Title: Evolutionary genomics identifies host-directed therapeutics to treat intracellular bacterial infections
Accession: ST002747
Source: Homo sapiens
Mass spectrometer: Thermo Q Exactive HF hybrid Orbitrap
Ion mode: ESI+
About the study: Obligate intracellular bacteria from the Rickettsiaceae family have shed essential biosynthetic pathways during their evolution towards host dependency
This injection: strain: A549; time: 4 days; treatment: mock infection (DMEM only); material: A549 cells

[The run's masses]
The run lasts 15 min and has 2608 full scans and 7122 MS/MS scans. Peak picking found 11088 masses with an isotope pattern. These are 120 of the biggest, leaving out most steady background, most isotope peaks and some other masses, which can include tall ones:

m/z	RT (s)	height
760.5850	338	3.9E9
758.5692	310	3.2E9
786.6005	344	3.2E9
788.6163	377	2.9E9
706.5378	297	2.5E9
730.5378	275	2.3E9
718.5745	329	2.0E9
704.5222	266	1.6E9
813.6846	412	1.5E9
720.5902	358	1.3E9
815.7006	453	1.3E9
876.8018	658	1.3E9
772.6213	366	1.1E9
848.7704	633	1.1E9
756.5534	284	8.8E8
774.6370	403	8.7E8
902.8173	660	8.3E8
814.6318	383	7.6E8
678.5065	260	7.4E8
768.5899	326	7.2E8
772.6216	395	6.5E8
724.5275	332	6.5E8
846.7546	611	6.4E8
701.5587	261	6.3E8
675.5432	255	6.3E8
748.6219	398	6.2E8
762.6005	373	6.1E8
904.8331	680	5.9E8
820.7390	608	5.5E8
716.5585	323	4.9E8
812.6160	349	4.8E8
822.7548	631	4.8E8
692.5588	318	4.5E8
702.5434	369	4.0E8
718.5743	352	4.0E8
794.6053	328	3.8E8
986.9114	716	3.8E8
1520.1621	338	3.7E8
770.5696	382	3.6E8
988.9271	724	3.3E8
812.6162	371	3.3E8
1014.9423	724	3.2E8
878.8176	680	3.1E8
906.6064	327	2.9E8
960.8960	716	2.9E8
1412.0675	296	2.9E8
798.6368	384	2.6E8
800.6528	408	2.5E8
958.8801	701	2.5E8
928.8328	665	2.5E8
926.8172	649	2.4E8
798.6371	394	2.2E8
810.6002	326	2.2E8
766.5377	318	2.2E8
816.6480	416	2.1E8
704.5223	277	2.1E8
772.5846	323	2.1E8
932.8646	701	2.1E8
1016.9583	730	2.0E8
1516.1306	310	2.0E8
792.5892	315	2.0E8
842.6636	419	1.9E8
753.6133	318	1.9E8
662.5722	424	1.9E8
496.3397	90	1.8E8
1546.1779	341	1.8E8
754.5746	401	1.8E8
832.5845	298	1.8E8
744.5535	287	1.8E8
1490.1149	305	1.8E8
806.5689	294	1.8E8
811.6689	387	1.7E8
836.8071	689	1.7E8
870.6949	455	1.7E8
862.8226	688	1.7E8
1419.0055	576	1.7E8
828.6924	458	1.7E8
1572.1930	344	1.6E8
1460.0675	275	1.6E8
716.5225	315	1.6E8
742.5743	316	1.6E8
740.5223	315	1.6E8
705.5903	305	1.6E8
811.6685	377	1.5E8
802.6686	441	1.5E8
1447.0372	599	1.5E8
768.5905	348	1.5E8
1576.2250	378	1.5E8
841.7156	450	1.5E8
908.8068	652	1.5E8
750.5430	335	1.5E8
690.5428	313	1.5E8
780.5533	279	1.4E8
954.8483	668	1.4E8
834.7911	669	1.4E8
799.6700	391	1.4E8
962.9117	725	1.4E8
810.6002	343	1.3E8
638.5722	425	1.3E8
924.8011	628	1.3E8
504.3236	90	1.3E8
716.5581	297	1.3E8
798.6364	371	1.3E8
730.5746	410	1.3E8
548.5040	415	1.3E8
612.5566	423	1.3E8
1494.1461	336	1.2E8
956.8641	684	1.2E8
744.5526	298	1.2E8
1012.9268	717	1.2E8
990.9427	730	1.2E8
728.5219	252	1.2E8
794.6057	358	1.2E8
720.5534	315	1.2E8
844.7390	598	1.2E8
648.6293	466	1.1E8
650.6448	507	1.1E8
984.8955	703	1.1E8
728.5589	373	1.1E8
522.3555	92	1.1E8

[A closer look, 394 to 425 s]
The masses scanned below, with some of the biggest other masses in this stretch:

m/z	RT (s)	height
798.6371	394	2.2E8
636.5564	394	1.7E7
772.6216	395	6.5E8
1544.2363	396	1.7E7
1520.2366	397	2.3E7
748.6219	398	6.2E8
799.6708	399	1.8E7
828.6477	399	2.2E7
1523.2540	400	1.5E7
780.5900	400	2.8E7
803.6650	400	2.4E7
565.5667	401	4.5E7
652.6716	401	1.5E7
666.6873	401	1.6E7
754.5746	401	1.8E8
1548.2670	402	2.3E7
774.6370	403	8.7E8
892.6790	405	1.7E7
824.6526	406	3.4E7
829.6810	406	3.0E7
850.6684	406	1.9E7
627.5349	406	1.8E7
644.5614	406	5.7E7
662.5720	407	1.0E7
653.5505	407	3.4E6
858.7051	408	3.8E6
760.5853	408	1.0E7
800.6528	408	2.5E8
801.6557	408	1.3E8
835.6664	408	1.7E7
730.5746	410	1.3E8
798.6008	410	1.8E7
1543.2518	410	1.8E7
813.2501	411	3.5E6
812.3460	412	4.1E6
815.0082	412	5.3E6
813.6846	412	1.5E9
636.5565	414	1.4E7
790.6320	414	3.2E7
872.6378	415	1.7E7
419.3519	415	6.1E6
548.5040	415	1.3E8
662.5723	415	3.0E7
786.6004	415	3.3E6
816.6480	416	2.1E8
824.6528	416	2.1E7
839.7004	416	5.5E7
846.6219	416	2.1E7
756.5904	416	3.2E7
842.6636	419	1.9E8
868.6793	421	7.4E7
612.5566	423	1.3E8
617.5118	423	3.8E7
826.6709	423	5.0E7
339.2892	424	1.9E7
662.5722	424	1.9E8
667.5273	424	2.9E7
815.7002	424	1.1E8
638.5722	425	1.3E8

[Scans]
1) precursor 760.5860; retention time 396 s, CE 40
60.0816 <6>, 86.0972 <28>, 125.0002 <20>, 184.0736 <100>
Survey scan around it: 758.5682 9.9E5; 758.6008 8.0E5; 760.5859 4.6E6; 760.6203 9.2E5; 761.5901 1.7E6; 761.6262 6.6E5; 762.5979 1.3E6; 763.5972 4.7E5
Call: Fragments are those of a phosphatidylcholine. Mass fits PC 34:1, C42H82NO8P, as [M+H]+.
Annotated peaks: m/z 60.0816 C3H10N+; m/z 86.0972 C5H12N+; m/z 125.0002 C2H6O4P+; m/z 184.0736 C5H15NO4P+

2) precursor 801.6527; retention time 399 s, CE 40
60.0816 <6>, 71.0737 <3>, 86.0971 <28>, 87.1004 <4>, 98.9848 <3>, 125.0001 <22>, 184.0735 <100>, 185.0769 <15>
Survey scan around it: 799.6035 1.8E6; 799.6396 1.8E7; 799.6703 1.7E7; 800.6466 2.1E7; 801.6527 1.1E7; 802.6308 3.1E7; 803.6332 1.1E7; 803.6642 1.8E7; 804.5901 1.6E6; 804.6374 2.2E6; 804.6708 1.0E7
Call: Low-mass fragments fit 86.0971 C5H12N+, 60.0816 C3H10N+.

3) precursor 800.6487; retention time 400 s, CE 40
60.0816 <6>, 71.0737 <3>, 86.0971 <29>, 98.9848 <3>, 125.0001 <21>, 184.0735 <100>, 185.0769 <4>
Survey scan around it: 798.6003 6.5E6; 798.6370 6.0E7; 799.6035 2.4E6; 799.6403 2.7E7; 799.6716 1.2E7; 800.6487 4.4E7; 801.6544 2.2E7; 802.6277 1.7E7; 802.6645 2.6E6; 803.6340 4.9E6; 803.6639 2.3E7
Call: Lipid PC O-38:2 (C46H90NO7P, [M+H]+); chains and positions are not fixed.
Annotated peaks: m/z 60.0816 C3H10N+; m/z 86.0971 C5H12N+; m/z 125.0001 C2H6O4P+; m/z 184.0735 C5H15NO4P+

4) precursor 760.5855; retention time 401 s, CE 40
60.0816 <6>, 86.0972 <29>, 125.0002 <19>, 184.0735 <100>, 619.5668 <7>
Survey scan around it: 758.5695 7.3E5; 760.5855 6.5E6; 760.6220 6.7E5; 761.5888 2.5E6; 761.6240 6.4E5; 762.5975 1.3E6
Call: Composition C42H83NO8P+; not identified further. Likely class: Glycerophospholipids.
Annotated peaks: m/z 60.0816 C3H10N+; m/z 86.0972 C5H12N+; m/z 125.0002 C2H6O4P+; m/z 184.0735 C5H15NO4P+

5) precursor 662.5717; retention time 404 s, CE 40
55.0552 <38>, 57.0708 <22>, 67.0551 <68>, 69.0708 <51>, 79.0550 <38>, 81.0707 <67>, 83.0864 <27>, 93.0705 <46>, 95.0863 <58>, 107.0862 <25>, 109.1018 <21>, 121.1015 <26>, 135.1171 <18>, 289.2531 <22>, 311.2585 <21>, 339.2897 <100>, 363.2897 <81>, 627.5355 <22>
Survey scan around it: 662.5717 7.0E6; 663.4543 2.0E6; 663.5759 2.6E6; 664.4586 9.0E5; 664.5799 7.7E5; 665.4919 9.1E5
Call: DG 18:1_20:3, C41H72O5, [M+NH4]+; diacylglycerol by its class-specific fragments. Chain lengths come from the fragments; sn-positions and double-bond positions are open.
Annotated peaks: m/z 55.0552 C4H7+; m/z 57.0708 C4H9+; m/z 67.0551 C5H7+; m/z 69.0708 C5H9+; m/z 79.0550 C6H7+; m/z 81.0707 C6H9+; m/z 83.0864 C6H11+; m/z 93.0705 C7H9+; m/z 95.0863 C7H11+; m/z 107.0862 C8H11+; m/z 109.1018 C8H13+; m/z 121.1015 C9H13+; m/z 135.1171 C10H15+

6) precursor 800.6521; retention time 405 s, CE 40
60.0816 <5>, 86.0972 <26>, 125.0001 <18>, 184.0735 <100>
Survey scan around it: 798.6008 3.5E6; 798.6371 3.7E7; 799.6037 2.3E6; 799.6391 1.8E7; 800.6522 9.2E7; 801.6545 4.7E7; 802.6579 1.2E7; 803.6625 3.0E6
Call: ether phosphatidylcholine; PC O-38:2; C46H90NO7P; [M+H]+. Sum composition; the individual chains are not resolved.
Annotated peaks: m/z 60.0816 C3H10N+; m/z 86.0972 C5H12N+; m/z 125.0001 C2H6O4P+; m/z 184.0735 C5H15NO4P+

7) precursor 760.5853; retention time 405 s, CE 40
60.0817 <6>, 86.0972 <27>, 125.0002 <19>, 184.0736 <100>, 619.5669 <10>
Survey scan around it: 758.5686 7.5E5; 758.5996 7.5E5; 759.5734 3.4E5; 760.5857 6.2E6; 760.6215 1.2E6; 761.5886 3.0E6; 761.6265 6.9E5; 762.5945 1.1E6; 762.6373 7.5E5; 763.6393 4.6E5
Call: Composition C42H83NO8P+; not identified further. Likely class: Glycerophospholipids.
Annotated peaks: m/z 60.0817 C3H10N+; m/z 86.0972 C5H12N+; m/z 125.0002 C2H6O4P+; m/z 184.0736 C5H15NO4P+

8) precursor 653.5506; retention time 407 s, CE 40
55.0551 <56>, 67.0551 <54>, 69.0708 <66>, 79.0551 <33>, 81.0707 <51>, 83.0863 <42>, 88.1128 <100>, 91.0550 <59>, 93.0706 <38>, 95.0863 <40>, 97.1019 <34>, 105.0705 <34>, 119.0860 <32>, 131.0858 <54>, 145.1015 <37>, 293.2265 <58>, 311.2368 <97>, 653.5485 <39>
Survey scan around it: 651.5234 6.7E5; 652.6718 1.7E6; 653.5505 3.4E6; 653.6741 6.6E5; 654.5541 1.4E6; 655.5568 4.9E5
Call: Ion formula probably C43H73O4+.
Annotated peaks: m/z 55.0551 C4H7+; m/z 67.0551 C5H7+; m/z 69.0708 C5H9+; m/z 79.0551 C6H7+; m/z 81.0707 C6H9+; m/z 83.0863 C6H11+; m/z 91.0550 C7H7+; m/z 93.0706 C7H9+; m/z 95.0863 C7H11+; m/z 97.1019 C7H13+; m/z 105.0705 C8H9+; m/z 119.0860 C9H11+; m/z 131.0858 C10H11+; m/z 145.1015 C11H13+; m/z 653.5485 C43H73O4+ (precursor)

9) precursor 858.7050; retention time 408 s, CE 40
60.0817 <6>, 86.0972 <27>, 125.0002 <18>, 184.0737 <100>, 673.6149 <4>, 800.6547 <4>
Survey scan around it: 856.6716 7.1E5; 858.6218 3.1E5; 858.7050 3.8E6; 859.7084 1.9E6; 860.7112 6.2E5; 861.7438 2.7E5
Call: Low-mass fragments fit 86.0972 C5H12N+, 60.0817 C3H10N+.

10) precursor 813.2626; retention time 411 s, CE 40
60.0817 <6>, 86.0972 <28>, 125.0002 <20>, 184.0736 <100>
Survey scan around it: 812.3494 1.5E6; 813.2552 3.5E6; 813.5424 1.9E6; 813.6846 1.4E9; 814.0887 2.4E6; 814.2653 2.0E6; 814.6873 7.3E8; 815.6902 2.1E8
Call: Low-mass fragments fit 86.0972 C5H12N+, 60.0817 C3H10N+. The spectrum may be mixed.

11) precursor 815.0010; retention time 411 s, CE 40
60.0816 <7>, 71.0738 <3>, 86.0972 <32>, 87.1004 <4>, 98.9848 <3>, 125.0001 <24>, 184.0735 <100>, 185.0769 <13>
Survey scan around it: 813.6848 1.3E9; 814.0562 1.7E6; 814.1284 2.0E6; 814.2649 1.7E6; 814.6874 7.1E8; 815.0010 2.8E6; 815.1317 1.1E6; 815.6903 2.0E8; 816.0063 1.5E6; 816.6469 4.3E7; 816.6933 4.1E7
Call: Low-mass fragments fit 86.0972 C5H12N+, 60.0816 C3H10N+. The spectrum may be mixed.

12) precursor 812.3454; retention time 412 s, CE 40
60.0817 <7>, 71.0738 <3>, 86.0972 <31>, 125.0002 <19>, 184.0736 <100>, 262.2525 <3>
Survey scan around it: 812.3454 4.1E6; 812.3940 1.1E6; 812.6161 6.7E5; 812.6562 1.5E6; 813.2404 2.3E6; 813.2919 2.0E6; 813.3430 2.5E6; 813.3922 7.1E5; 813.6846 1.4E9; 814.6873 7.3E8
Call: Low-mass fragments fit 86.0972 C5H12N+, 60.0817 C3H10N+.

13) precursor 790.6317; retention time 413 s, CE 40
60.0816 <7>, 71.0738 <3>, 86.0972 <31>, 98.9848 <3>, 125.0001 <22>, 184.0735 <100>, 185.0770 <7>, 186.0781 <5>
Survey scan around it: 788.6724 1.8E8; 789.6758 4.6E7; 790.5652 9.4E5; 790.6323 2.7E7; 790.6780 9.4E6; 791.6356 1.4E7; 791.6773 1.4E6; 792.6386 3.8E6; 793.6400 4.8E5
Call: Level 3: PC 36:0 | C44H88NO8P | [M+H]+.
Annotated peaks: m/z 60.0816 C3H10N+; m/z 86.0972 C5H12N+; m/z 125.0001 C2H6O4P+; m/z 184.0735 C5H15NO4P+; m/z 186.0781 C8H12NO4+

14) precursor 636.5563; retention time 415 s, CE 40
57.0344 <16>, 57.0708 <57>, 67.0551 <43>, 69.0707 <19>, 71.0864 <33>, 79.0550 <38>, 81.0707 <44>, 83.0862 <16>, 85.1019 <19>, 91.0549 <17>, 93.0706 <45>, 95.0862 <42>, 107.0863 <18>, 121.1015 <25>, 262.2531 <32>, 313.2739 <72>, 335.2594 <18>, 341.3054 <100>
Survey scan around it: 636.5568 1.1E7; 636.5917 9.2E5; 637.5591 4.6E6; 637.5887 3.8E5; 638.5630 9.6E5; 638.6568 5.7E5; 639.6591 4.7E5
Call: [M+NH4]+ of DG 36:3, C39H70O5 (rule-based lipid annotation).
Annotated peaks: m/z 57.0344 C3H5O+; m/z 57.0708 C4H9+; m/z 67.0551 C5H7+; m/z 69.0707 C5H9+; m/z 71.0864 C5H11+; m/z 79.0550 C6H7+; m/z 81.0707 C6H9+; m/z 83.0862 C6H11+; m/z 85.1019 C6H13+; m/z 91.0549 C7H7+; m/z 93.0706 C7H9+; m/z 95.0862 C7H11+; m/z 107.0863 C8H11+; m/z 121.1015 C9H13+; m/z 335.2594 C21H35O3+

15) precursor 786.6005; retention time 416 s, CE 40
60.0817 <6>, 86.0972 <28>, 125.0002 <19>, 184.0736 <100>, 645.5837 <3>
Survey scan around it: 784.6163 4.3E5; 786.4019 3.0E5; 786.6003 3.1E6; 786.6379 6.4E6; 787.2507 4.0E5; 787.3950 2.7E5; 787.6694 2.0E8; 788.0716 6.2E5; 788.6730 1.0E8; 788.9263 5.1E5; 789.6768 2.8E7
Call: Composition C44H85NO8P+; not identified further. Likely class: Glycerophospholipids.
Annotated peaks: m/z 60.0817 C3H10N+; m/z 86.0972 C5H12N+; m/z 125.0002 C2H6O4P+; m/z 184.0736 C5H15NO4P+

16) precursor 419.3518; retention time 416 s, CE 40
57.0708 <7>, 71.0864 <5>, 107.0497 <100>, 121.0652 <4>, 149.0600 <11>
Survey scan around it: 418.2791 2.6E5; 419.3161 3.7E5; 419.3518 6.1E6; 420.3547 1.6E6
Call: Composition C27H47O3+; not identified further. Likely class: Fatty Acyls.
Annotated peaks: m/z 57.0708 C4H9+; m/z 71.0864 C5H11+; m/z 107.0497 C7H7O+; m/z 121.0652 C8H9O+; m/z 149.0600 C9H9O2+

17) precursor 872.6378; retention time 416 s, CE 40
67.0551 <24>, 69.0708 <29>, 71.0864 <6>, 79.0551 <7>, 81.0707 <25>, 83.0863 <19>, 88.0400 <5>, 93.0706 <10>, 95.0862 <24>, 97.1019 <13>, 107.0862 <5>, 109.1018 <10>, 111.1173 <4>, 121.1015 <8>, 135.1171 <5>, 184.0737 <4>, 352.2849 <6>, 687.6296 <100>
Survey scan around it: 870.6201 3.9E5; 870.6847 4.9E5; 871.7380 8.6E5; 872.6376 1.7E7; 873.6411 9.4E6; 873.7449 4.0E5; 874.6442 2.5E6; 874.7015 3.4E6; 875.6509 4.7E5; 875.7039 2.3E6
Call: phosphatidylserine; PS 42:2; C48H90NO10P; [M+H]+. Sum composition; the individual chains are not resolved.
Annotated peaks: m/z 67.0551 C5H7+; m/z 69.0708 C5H9+; m/z 71.0864 C5H11+; m/z 79.0551 C6H7+; m/z 81.0707 C6H9+; m/z 83.0863 C6H11+; m/z 88.0400 C3H6NO2+; m/z 93.0706 C7H9+; m/z 95.0862 C7H11+; m/z 97.1019 C7H13+; m/z 107.0862 C8H11+; m/z 109.1018 C8H13+; m/z 111.1173 C8H15+; m/z 121.1015 C9H13+; m/z 135.1171 C10H15+

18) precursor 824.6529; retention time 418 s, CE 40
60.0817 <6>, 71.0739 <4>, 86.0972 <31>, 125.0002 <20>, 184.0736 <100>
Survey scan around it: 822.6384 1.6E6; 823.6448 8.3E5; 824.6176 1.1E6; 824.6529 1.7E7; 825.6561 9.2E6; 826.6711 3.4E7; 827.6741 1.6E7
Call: Lipid: PC O-40:4 (C48H90NO7P, [M+H]+). Only the total of carbons and double bonds is known.
Annotated peaks: m/z 60.0817 C3H10N+; m/z 86.0972 C5H12N+; m/z 125.0002 C2H6O4P+; m/z 184.0736 C5H15NO4P+

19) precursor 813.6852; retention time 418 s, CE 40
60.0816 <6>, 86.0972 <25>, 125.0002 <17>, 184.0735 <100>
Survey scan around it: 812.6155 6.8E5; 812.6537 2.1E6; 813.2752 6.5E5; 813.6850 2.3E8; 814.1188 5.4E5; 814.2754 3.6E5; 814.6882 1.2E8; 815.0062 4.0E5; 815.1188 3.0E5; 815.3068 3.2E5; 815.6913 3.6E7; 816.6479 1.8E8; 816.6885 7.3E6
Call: Level 3: SM 42:2;O2 | C47H93N2O6P | [M+H]+.
Annotated peaks: m/z 60.0816 C3H10N+; m/z 86.0972 C5H12N+; m/z 125.0002 C2H6O4P+; m/z 184.0735 C5H15NO4P+

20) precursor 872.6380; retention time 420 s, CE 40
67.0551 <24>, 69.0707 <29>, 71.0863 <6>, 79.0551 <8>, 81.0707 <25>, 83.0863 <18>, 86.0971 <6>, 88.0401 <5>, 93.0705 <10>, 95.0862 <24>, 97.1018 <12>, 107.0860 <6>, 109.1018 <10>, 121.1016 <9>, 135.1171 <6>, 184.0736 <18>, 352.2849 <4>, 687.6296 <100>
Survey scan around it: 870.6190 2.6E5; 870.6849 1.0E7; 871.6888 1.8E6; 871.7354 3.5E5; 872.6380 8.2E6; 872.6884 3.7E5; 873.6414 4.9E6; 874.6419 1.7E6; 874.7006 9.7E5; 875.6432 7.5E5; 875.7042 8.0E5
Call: Lipid: PS 42:2 (C48H90NO10P, [M+H]+). Only the total of carbons and double bonds is known.
Annotated peaks: m/z 67.0551 C5H7+; m/z 69.0707 C5H9+; m/z 71.0863 C5H11+; m/z 79.0551 C6H7+; m/z 81.0707 C6H9+; m/z 83.0863 C6H11+; m/z 88.0401 C3H6NO2+; m/z 93.0705 C7H9+; m/z 95.0862 C7H11+; m/z 97.1018 C7H13+; m/z 107.0860 C8H11+; m/z 109.1018 C8H13+; m/z 121.1016 C9H13+; m/z 135.1171 C10H15+

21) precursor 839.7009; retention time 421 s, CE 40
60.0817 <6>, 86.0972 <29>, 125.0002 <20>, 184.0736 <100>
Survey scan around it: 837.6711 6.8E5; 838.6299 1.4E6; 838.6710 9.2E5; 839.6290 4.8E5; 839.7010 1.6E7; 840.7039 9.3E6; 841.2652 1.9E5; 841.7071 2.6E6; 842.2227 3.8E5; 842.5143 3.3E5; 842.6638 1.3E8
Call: Level 3: SM 44:3;O2 | C49H95N2O6P | [M+H]+.
Annotated peaks: m/z 60.0817 C3H10N+; m/z 86.0972 C5H12N+; m/z 125.0002 C2H6O4P+; m/z 184.0736 C5H15NO4P+

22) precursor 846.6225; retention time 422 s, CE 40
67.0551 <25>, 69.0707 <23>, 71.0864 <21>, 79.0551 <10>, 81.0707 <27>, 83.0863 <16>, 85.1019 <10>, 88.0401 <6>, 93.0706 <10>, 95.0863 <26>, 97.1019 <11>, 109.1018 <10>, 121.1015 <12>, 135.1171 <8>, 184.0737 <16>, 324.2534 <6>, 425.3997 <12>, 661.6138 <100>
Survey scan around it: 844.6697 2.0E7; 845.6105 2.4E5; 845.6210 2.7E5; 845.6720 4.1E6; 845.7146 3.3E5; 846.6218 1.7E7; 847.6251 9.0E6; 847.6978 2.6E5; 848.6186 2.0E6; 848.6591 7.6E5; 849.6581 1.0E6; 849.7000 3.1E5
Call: Ion formula probably C48H89KNO8+. Another ion of the same compound would help confirm this.
Annotated peaks: m/z 67.0551 C5H7+; m/z 69.0707 C5H9+; m/z 71.0864 C5H11+; m/z 79.0551 C6H7+; m/z 81.0707 C6H9+; m/z 83.0863 C6H11+; m/z 85.1019 C6H13+; m/z 88.0401 C3H6NO2+; m/z 93.0706 C7H9+; m/z 95.0863 C7H11+; m/z 97.1019 C7H13+; m/z 109.1018 C8H13+; m/z 121.1015 C9H13+; m/z 135.1171 C10H15+

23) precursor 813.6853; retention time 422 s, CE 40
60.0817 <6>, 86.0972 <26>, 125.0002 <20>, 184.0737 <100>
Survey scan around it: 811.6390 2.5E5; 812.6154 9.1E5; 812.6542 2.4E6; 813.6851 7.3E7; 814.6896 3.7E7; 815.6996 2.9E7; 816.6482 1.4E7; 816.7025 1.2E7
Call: Level 3: SM 42:2;O2 | C47H93N2O6P | [M+H]+.
Annotated peaks: m/z 60.0817 C3H10N+; m/z 86.0972 C5H12N+; m/z 125.0002 C2H6O4P+; m/z 184.0737 C5H15NO4P+

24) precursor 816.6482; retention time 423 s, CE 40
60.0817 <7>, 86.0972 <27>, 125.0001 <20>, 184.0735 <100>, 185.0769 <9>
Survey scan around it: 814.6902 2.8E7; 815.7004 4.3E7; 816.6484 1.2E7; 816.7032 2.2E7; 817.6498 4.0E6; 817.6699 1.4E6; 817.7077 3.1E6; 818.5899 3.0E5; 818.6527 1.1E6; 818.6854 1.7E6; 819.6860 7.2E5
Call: Lipid PC 38:1 (C46H90NO8P, [M+H]+); chains and positions are not fixed.
Annotated peaks: m/z 60.0817 C3H10N+; m/z 86.0972 C5H12N+; m/z 125.0001 C2H6O4P+; m/z 184.0735 C5H15NO4P+

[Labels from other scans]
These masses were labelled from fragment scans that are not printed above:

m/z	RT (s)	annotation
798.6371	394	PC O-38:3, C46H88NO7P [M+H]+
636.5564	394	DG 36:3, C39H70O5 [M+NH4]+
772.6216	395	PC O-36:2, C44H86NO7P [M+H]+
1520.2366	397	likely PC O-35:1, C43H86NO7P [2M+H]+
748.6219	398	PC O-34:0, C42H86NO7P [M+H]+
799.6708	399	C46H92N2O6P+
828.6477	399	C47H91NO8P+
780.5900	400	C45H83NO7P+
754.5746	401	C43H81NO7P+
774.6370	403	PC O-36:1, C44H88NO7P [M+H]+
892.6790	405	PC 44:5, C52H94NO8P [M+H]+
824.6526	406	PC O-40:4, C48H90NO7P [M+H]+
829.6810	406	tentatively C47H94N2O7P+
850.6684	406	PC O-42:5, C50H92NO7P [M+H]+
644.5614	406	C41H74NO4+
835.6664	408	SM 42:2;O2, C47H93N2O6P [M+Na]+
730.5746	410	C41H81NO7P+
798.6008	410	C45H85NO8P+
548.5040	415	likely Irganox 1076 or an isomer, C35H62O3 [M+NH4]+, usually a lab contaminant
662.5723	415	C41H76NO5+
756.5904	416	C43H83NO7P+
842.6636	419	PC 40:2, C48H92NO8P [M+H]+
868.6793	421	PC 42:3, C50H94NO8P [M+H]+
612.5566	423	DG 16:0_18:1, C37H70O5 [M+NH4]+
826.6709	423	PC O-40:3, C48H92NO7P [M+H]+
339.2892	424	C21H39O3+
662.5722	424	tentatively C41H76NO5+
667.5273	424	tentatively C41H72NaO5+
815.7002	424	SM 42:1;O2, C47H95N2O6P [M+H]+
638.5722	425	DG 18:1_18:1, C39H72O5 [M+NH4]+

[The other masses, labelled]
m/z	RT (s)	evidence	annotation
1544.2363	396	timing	probably [2M+H]+ of the molecule that gives 772.6216 (PC O-36:2)
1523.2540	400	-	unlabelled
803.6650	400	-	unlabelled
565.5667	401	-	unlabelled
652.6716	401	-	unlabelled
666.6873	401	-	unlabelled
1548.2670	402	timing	probably [2M+H]+ of the molecule that gives 774.6370 (PC O-36:1)
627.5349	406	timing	probably [M+H-H2O]+ of the molecule that gives 662.5720 (DG 18:1_20:3)
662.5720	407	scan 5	DG 18:1_20:3, C41H72O5 [M+NH4]+
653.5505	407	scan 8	tentatively C43H73O4+
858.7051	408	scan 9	unlabelled
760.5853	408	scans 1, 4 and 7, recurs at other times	PC 34:1, C42H82NO8P [M+H]+ (perhaps background, or a peak's tail)
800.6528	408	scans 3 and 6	PC O-38:2, C46H90NO7P [M+H]+
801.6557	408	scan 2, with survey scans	probably an isotope peak of 800.6528
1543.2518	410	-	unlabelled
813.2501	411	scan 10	unlabelled
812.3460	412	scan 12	unlabelled
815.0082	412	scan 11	unlabelled
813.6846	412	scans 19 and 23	SM 42:2;O2, C47H93N2O6P [M+H]+
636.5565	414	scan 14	DG 36:3, C39H70O5 [M+NH4]+
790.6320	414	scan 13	PC 36:0, C44H88NO8P [M+H]+
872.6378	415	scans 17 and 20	PS 42:2, C48H90NO10P [M+H]+
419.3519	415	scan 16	C27H47O3+
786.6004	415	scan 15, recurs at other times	C44H85NO8P+ (perhaps background, or a peak's tail)
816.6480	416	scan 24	PC 38:1, C46H90NO8P [M+H]+
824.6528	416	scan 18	PC O-40:4, C48H90NO7P [M+H]+
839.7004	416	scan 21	SM 44:3;O2, C49H95N2O6P [M+H]+
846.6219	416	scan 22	tentatively C48H89KNO8+
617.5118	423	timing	probably [M+Na]+ of the molecule that gives 612.5566 (DG 16:0_18:1)

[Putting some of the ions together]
- At 395 s, 2 masses probably come from one molecule, PC O-36:2 (C44H86NO7P): 772.6216 [M+H]+ and 1544.2363 [2M+H]+.
- At 403 s, 2 masses probably come from one molecule, PC O-36:1 (C44H88NO7P): 774.6370 [M+H]+ and 1548.2670 [2M+H]+.
- At 407 s, 2 masses probably come from one molecule, DG 18:1_20:3 (C41H72O5): 662.5720 [M+NH4]+ and 627.5349 [M+H-H2O]+.
- At 423 s, 2 masses probably come from one molecule, DG 16:0_18:1 (C37H70O5): 612.5566 [M+NH4]+ and 617.5118 [M+Na]+.